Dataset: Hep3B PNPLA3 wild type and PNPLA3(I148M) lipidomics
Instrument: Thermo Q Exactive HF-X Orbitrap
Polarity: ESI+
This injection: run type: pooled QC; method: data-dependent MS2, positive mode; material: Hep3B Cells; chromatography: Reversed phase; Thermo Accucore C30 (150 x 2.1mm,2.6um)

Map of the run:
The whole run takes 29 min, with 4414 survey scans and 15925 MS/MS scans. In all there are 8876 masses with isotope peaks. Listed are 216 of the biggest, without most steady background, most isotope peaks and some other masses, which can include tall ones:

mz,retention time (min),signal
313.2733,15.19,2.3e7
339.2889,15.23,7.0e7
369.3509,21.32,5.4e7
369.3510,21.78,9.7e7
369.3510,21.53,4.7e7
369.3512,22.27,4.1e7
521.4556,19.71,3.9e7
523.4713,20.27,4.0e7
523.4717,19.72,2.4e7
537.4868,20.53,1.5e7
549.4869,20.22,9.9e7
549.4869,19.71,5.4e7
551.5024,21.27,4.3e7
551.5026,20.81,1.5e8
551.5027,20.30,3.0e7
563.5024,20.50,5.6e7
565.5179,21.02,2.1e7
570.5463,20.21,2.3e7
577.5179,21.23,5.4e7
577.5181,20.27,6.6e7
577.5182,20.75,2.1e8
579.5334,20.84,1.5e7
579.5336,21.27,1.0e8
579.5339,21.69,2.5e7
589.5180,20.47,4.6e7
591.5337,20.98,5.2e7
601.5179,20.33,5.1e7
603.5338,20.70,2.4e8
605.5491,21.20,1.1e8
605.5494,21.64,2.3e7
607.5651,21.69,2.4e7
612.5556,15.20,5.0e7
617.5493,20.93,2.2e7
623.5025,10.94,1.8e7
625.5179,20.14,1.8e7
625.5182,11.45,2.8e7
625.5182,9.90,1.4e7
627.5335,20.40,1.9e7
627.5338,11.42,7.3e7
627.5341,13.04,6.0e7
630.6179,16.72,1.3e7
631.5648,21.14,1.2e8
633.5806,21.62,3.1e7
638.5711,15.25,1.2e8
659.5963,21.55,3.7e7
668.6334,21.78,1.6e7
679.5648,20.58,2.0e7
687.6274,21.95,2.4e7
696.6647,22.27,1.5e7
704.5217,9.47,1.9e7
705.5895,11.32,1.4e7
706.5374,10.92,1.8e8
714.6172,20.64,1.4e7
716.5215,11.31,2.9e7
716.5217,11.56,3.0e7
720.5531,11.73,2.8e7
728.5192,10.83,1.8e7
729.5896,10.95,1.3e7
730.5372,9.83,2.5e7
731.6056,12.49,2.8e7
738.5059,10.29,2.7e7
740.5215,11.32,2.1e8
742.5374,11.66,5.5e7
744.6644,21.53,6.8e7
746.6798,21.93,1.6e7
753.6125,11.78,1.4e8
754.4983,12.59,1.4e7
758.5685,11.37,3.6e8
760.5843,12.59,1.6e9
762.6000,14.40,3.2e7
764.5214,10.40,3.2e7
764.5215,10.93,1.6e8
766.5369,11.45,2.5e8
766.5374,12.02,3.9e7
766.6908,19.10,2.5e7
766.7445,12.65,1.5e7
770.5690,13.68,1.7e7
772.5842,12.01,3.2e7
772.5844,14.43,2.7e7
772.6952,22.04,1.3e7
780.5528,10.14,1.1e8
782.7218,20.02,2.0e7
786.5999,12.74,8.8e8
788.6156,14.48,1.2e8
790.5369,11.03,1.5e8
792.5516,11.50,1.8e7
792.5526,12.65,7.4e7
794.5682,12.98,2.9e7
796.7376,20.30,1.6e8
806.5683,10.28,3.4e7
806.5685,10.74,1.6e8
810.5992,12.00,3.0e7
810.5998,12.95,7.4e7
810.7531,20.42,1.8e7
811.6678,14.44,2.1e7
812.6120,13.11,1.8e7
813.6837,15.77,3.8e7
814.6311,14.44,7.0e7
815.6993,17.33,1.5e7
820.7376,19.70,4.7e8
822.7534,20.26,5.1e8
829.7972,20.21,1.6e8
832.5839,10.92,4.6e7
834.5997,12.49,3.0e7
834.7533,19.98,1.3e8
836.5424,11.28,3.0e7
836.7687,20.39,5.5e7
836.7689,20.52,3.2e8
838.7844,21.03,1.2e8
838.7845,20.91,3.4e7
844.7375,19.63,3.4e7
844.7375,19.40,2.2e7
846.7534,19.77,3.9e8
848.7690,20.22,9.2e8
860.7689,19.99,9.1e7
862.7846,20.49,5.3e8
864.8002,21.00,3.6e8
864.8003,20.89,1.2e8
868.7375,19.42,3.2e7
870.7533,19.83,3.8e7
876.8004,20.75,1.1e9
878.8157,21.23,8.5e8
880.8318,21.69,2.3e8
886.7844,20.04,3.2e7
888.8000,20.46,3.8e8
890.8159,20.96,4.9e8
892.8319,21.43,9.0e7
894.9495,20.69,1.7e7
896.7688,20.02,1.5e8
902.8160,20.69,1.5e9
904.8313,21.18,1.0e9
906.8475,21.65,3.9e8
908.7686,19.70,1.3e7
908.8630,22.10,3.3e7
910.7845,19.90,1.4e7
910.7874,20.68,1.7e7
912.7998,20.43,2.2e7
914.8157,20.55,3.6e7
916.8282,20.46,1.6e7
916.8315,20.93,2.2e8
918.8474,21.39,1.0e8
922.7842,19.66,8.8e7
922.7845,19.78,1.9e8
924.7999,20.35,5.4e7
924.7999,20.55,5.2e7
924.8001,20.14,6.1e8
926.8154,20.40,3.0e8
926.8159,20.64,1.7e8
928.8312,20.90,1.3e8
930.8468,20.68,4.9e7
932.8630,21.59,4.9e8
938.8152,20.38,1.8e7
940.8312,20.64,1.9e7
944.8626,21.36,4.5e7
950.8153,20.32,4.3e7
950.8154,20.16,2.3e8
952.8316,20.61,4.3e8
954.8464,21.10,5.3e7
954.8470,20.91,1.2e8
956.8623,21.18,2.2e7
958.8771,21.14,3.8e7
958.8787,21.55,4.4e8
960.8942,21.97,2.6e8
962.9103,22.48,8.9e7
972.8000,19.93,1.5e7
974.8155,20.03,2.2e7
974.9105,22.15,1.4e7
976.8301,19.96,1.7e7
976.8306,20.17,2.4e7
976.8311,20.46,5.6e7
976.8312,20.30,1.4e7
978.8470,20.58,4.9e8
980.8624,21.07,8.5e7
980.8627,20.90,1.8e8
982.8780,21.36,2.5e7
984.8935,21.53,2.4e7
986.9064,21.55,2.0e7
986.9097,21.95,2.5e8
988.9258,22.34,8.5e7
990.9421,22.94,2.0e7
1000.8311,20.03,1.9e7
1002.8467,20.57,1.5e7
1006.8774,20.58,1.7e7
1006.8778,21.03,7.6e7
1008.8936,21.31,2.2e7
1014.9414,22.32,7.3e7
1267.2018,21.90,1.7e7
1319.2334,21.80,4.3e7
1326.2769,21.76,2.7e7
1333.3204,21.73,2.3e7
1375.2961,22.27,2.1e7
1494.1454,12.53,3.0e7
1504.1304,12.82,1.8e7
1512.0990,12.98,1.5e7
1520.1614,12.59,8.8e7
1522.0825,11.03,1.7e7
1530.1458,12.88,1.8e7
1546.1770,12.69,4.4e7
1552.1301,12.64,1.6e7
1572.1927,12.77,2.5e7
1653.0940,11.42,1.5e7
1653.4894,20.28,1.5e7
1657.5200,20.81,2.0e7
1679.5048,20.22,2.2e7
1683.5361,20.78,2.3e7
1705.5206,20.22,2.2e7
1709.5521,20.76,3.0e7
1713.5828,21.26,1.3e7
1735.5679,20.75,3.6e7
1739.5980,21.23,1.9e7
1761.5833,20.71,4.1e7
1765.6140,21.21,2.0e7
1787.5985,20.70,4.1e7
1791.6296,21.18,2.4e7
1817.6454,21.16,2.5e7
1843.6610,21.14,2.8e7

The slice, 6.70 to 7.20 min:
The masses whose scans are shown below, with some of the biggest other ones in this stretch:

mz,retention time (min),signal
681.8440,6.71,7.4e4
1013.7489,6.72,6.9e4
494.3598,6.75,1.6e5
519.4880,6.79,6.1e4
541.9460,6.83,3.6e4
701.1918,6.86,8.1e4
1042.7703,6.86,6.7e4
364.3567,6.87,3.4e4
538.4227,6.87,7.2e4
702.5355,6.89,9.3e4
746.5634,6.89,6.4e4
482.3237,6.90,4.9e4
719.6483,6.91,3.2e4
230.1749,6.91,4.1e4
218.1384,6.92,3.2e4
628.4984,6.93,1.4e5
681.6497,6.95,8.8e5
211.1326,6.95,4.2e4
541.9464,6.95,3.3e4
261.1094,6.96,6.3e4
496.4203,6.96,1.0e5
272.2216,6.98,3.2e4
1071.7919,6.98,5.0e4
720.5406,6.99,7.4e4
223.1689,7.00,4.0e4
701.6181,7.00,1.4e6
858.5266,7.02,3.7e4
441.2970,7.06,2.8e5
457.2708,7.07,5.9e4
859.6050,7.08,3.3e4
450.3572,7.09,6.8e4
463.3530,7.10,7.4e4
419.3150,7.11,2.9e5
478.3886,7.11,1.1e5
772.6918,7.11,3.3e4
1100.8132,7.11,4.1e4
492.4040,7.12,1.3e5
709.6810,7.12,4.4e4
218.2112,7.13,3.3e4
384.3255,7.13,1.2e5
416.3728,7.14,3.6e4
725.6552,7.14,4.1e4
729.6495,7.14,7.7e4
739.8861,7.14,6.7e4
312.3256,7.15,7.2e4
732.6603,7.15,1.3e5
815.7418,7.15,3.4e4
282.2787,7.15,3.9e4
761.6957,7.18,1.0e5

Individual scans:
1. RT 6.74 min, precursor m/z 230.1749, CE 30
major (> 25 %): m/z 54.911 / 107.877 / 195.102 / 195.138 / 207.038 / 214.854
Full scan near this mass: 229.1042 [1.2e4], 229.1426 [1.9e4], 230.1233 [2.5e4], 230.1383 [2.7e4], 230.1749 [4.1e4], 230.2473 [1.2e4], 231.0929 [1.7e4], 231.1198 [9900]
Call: Best ion formula, uncertain: C12H24NO3+. Some main peaks are unassigned, so the spectrum may be mixed. The spectrum may be mixed.

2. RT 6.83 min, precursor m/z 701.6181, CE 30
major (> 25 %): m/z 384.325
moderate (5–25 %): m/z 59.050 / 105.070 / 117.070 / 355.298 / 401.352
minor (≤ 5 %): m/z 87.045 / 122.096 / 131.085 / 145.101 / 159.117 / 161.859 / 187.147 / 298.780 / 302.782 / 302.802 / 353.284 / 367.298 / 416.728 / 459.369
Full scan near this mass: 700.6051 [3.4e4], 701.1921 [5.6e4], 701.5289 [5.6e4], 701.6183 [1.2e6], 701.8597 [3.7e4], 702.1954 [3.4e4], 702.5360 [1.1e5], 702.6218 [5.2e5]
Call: Best ion formula, uncertain: C44H81N2O4+.
Peak assignments:
  59.050: C3H7O+
  105.070: C8H9+
  117.070: C9H9+
  131.085: C10H11+
Possible structures for C44H80N2O4 [M+H]+ (probability):
  32% CCCCCCC(O)CCCCCCCCCCC(=O)NCc1cccc(CNC(=O)CCCCCCCCCCC(O)CCCCCC)c1
  68% not listed

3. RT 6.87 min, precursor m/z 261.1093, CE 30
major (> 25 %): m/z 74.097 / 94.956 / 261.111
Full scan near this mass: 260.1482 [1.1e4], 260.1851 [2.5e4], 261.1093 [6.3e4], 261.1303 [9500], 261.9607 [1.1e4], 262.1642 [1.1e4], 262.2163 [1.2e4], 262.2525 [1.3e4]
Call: Ion formula C10H22KO5+; adduct and structure open. This ion alone may not settle the call.

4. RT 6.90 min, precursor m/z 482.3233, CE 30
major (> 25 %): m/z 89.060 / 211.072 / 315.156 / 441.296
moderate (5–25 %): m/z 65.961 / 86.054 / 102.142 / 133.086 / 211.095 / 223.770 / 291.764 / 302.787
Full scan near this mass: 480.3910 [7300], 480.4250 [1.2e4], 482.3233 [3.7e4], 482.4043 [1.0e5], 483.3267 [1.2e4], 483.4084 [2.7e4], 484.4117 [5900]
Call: Formula: undetermined. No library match. The spectrum may be mixed.

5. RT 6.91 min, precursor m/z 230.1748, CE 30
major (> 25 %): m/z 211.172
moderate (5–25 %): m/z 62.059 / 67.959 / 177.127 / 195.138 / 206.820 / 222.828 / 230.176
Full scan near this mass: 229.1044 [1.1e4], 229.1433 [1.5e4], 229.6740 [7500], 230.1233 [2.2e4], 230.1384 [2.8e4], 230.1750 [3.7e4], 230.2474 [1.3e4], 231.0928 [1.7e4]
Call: Best ion formula, uncertain: C12H24NO3+. Some main peaks are unassigned, so the spectrum may be mixed. The spectrum may be mixed.

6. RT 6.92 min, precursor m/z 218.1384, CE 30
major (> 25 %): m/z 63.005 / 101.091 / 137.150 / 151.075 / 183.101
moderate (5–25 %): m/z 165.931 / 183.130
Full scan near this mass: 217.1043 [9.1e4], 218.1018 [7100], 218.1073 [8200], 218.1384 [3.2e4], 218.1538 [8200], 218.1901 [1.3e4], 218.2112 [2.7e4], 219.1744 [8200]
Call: Best ion formula, uncertain: C10H20NO4+. The spectrum may be mixed.
Peak assignments:
  151.075: C9H11O2+
  183.101: C10H15O3+ (H2O + NH3 lost)

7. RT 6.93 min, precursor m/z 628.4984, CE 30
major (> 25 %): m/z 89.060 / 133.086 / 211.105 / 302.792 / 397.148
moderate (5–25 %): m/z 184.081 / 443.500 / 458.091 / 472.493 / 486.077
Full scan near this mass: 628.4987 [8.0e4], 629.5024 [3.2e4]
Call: Best ion formula, uncertain: C32H70NO10+.
Peak assignments:
  89.060: C4H9O2+
  133.086: C6H13O3+

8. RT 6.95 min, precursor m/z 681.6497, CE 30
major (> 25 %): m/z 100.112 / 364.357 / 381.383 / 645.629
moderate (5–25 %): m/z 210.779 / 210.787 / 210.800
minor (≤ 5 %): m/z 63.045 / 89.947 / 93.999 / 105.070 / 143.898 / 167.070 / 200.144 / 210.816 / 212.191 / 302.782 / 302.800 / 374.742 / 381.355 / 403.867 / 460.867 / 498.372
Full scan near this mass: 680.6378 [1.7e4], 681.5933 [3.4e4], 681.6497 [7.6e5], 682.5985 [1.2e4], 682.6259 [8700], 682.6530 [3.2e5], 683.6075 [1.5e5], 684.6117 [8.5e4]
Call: Ion formula C42H85N2O4+; adduct and structure open.

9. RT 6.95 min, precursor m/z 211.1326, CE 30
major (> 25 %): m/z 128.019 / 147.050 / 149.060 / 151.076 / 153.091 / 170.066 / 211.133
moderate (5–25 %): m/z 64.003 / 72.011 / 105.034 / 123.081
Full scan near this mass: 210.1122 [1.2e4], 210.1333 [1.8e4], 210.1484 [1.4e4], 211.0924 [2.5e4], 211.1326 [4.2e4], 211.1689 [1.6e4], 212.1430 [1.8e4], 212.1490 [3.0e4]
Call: Best ion formula, uncertain: C12H19O3+.
Peak assignments:
  105.034: C7H5O+
  123.081: C8H11O+ (C4H8O2 lost)
  149.060: C9H9O2+
  151.076: C9H11O2+ (C3H8O lost)
  153.091: C9H13O2+ (C3H6O lost)
  211.133: precursor

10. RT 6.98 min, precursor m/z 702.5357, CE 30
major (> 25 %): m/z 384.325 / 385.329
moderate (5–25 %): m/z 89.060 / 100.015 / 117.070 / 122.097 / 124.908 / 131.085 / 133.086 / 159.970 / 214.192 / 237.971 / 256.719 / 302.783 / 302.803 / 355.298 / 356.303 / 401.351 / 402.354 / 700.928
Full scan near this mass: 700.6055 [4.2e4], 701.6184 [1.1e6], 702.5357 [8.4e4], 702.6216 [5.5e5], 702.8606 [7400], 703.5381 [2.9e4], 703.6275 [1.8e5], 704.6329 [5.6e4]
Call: Formula: undetermined. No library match. The spectrum may be mixed.

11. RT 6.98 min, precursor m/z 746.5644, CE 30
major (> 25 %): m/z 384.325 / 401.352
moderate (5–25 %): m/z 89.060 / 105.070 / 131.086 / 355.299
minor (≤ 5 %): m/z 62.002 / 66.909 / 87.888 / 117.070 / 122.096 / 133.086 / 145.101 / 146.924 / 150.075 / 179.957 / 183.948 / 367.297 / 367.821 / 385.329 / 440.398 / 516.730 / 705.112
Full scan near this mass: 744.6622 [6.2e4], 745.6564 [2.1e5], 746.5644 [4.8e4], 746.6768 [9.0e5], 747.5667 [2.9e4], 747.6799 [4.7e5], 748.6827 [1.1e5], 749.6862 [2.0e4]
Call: Formula: undetermined. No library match. The spectrum may be mixed.

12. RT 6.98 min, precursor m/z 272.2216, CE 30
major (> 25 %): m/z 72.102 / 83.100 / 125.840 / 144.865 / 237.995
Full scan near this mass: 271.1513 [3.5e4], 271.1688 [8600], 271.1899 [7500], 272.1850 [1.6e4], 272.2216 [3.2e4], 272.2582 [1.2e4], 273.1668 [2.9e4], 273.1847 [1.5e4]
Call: Best ion formula, uncertain: C15H30NO3+. Some main peaks are unassigned, so the spectrum may be mixed.

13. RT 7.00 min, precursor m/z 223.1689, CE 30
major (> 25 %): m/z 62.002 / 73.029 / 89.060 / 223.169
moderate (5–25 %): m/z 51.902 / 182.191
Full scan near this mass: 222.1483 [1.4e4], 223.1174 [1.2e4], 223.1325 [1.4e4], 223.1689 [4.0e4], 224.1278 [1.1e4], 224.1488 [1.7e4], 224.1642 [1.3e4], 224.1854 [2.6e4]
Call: Ion formula C14H23O2+; adduct and structure open.
Peak assignments:
  73.029: C3H5O2+ (C11H18 lost)
  223.169: precursor

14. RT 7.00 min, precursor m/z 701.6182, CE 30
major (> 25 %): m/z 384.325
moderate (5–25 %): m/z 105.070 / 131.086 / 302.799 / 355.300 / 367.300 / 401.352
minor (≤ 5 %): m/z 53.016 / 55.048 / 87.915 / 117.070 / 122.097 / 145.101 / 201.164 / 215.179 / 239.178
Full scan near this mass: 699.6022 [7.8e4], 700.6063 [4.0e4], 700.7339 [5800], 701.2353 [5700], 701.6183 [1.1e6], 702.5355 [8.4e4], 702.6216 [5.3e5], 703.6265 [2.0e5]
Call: Best ion formula, uncertain: C44H81N2O4+. Class: Fatty Acyls.
Peak assignments:
  105.070: C8H9+
  117.070: C9H9+
  131.086: C10H11+
  355.300: C25H39O+
  367.300: C26H39O+
Possible structures for C44H80N2O4 [M+H]+ (probability):
  33% CCCCCCC(O)CCCCCCCCCCC(=O)NCc1cccc(CNC(=O)CCCCCCCCCCC(O)CCCCCC)c1
  67% not listed

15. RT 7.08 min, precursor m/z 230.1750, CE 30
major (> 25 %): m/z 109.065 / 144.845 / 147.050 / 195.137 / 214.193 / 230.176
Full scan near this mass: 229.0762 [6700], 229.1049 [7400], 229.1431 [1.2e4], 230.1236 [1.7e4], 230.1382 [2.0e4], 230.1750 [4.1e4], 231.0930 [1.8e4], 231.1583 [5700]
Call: Best ion formula, uncertain: C12H24NO3+. A better scan would help confirm this.

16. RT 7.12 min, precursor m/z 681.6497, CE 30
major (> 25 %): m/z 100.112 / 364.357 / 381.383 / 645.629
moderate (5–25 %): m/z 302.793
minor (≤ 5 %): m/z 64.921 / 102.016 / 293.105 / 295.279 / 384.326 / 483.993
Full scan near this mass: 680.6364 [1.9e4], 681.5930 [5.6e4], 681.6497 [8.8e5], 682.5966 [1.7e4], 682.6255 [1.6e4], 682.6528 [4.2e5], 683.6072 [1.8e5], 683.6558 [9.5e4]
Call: Ion formula C42H85N2O4+; adduct and structure open.

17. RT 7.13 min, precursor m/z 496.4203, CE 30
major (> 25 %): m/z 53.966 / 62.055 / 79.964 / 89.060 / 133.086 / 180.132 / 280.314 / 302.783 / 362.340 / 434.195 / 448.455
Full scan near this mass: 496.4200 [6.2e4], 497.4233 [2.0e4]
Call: Best ion formula, uncertain: C26H58NO7+. Some main peaks are unassigned, so the spectrum may be mixed.

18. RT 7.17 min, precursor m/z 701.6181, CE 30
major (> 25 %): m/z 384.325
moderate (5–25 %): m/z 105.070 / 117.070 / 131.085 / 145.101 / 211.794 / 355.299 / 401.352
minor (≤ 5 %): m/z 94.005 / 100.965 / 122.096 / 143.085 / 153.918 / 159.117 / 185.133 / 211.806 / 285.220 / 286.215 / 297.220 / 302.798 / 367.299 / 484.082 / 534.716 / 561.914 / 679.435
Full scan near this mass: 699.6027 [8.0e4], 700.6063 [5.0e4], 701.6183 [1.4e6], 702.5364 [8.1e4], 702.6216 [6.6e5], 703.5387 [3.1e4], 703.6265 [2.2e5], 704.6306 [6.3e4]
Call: Best ion formula, uncertain: C44H81N2O4+.
Peak assignments:
  105.070: C8H9+
  117.070: C9H9+
  131.085: C10H11+
  145.101: C11H13+
Possible structures for C44H80N2O4 [M+H]+ (probability):
  32% CCCCCCC(O)CCCCCCCCCCC(=O)NCc1cccc(CNC(=O)CCCCCCCCCCC(O)CCCCCC)c1
  68% not listed

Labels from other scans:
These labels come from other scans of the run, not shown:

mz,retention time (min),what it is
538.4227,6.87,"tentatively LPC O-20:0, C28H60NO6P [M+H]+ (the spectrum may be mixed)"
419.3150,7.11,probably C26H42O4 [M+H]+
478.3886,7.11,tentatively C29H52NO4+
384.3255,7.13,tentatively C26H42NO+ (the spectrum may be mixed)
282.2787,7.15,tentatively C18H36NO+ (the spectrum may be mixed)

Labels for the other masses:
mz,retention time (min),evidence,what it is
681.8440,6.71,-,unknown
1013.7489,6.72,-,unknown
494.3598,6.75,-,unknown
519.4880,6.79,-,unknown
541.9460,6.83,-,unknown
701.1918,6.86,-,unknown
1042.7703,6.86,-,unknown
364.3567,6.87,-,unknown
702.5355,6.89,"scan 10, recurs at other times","unknown (perhaps background, or a peak's tail)"
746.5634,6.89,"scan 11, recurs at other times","unknown (perhaps background, or a peak's tail)"
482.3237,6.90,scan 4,unknown
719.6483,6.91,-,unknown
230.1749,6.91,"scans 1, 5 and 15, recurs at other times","tentatively C12H24NO3+ (the spectrum may be mixed) (perhaps background, or a peak's tail)"
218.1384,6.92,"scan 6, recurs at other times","tentatively C10H20NO4+ (the spectrum may be mixed) (perhaps background, or a peak's tail)"
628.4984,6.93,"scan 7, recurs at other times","tentatively C32H70NO10+ (perhaps background, or a peak's tail)"
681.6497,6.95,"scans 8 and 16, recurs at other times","probably C42H85N2O4+ (perhaps background, or a peak's tail)"
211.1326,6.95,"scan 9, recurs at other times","tentatively C12H19O3+ (perhaps background, or a peak's tail)"
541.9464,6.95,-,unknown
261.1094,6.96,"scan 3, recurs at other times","probably C10H22KO5+ (perhaps background, or a peak's tail)"
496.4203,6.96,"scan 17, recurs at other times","tentatively C26H58NO7+ (the spectrum may be mixed) (perhaps background, or a peak's tail)"
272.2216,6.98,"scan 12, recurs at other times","tentatively C15H30NO3+ (the spectrum may be mixed) (perhaps background, or a peak's tail)"
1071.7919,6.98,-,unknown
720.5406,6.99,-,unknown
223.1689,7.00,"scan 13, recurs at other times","C14H23O2+ (perhaps background, or a peak's tail)"
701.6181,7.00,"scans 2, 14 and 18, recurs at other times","tentatively C44H81N2O4+ (perhaps background, or a peak's tail)"
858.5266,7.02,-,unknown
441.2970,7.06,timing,probably [M+Na]+ of the molecule that gives 419.3150 (C26H42O4)
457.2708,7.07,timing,probably [M+K]+ of the molecule that gives 419.3150 (C26H42O4)
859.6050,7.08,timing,probably [2M+Na]+ of the molecule that gives 419.3150 (C26H42O4)
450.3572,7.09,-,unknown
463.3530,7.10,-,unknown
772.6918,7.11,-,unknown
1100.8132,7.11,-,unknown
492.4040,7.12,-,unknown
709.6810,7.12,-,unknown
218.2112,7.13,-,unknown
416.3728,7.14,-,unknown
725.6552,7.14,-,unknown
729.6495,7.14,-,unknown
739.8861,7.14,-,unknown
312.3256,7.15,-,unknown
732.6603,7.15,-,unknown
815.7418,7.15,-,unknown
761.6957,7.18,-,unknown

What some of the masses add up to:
- At 7.11 min, 4 masses probably come from one molecule, C26H42O4: 419.3150 [M+H]+, 441.2970 [M+Na]+, 457.2708 [M+K]+ and 859.6050 [2M+Na]+.